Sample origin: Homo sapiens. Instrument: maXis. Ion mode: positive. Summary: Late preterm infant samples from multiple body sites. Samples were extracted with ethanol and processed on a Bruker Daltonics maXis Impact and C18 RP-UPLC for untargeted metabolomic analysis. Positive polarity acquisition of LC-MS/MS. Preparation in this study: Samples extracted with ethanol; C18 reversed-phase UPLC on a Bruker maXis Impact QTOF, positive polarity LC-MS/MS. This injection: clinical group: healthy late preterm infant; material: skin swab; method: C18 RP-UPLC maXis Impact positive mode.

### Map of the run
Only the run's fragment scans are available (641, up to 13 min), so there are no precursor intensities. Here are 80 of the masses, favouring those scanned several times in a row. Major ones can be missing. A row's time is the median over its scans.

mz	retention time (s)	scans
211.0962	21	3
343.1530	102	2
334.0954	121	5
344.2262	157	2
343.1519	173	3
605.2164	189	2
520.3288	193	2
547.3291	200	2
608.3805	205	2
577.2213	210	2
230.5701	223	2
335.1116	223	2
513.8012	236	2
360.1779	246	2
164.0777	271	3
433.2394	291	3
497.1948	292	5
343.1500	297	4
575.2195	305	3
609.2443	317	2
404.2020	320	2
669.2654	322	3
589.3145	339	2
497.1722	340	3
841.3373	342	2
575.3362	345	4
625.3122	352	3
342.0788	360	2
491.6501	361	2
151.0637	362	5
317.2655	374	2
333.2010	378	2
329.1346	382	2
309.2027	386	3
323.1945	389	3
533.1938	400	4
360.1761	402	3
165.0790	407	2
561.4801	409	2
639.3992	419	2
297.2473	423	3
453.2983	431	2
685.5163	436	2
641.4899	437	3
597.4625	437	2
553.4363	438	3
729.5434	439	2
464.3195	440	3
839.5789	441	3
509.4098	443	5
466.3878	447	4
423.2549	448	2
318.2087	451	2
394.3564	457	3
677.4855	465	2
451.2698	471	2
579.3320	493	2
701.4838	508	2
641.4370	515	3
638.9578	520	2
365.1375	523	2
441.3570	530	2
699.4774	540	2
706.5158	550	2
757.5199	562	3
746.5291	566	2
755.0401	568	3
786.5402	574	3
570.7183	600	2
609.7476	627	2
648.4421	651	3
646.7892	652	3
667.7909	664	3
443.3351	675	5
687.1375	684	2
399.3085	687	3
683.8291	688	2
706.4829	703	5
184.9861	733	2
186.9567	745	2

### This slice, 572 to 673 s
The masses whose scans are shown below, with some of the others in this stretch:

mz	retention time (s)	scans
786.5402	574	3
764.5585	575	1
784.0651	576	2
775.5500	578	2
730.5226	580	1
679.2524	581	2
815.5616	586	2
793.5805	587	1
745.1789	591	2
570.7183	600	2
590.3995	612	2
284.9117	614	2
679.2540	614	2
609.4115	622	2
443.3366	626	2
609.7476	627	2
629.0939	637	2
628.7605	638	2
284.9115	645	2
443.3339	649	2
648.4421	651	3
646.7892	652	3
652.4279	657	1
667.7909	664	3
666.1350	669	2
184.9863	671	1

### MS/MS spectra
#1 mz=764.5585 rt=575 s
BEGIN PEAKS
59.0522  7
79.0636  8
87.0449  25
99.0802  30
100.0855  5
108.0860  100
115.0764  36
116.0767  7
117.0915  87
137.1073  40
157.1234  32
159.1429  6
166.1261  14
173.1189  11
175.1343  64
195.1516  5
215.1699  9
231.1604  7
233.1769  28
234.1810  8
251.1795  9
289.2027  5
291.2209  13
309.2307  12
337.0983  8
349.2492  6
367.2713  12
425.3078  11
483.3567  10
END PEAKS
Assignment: Ion formula probably C44H79NO7P+. This scan alone may not settle the call. Estimated probability 0.69.
Peak assignments: 233.1769 C12H25O4+; 231.1604 C12H23O4+; 175.1343 C9H19O3+; 173.1189 C9H17O3+; 157.1234 C9H17O2+; 117.0915 C6H13O2+; 115.0764 C6H11O2+; 99.0802 C6H11O+; 87.0449 C4H7O2+

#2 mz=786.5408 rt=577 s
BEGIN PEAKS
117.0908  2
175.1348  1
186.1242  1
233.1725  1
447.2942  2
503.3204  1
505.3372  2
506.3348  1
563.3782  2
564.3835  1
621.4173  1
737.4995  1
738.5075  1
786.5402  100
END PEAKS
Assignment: Ion formula probably C44H78NNaO7P+. Another ion of the same compound would help confirm this.

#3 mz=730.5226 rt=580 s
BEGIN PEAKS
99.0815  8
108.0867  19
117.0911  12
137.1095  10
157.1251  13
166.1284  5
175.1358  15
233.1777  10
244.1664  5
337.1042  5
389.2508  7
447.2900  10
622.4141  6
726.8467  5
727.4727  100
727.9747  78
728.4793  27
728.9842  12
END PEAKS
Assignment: Ion formula probably C36H76NO13+. Some main peaks are unassigned, so the spectrum may be mixed.

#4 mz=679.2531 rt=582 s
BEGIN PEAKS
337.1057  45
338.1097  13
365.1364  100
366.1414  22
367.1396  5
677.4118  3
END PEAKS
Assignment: Tentative formulas, best first: C40H39O10+ 0.16.

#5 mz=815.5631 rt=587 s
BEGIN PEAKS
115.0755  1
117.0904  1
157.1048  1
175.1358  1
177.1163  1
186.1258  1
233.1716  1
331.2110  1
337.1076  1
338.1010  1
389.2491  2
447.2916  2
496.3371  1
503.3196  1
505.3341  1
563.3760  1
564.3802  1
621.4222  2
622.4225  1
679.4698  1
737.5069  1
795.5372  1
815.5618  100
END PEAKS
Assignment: Ion formula probably C46H81NaO8P+. Another ion of the same compound would help confirm this. Estimated probability 0.58.
Peak assignments: 815.5618 C46H81NaO8P+ precursor; 737.5069 C40H75NaO8P+ (loss of C6H6); 503.3196 C26H48O7P+; 117.0904 C6H13O2+; 115.0755 C6H11O2+

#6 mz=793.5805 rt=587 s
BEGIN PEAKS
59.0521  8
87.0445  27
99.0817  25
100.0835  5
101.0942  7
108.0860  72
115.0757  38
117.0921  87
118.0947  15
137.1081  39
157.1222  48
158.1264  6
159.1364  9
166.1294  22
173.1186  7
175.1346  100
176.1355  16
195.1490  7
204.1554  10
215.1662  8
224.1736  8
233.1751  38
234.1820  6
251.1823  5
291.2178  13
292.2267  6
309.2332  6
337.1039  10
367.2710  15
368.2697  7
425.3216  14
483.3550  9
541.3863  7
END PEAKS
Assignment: Fragments with one fitting formula: 137.1081 C8H13N2+, 87.0445 C4H7O2+.

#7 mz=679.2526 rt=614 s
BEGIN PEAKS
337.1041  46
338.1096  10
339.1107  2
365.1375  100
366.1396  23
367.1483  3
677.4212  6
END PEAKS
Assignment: Tentative formulas, best first: C40H39O10+ 0.12.

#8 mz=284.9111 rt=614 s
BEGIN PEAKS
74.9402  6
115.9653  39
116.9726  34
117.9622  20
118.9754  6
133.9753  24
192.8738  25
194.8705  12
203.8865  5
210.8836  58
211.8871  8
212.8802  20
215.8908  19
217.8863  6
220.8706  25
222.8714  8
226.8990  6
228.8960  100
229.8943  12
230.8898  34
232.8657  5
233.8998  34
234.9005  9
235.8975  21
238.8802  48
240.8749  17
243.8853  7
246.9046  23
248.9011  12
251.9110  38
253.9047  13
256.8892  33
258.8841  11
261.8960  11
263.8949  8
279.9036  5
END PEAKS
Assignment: Likely inorganic or metal-containing ion. Estimated probability 0.80.

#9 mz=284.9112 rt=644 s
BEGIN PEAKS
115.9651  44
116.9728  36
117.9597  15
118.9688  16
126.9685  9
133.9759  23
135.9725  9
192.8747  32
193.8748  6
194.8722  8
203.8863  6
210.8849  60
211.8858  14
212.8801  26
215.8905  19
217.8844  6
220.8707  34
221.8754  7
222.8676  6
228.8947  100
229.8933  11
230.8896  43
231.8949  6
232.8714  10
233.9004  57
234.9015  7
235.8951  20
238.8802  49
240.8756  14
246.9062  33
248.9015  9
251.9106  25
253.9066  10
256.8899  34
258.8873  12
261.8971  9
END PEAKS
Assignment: Likely inorganic or metal-containing ion. Estimated probability 0.80.

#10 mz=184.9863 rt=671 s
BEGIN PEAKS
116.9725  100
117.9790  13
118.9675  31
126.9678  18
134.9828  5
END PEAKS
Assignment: Likely inorganic or metal-containing ion. Estimated probability 0.80.

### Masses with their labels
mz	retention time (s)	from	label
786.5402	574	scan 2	tentatively C44H78NNaO7P+
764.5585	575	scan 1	tentatively C44H79NO7P+
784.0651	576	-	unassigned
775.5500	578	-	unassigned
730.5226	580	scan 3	tentatively C36H76NO13+ (the spectrum may be mixed)
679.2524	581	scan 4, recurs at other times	unassigned (perhaps background, or a peak's tail)
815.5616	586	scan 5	tentatively C46H81NaO8P+
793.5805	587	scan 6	unassigned
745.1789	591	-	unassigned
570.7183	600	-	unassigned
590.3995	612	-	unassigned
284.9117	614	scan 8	probably an inorganic or metal-containing ion
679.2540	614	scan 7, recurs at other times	unassigned (perhaps background, or a peak's tail)
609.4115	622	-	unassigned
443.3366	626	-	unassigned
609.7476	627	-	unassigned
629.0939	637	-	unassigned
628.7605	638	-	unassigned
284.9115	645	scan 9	probably an inorganic or metal-containing ion
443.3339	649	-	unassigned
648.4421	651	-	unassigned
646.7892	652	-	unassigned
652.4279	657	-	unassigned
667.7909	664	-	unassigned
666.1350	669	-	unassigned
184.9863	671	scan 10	probably an inorganic or metal-containing ion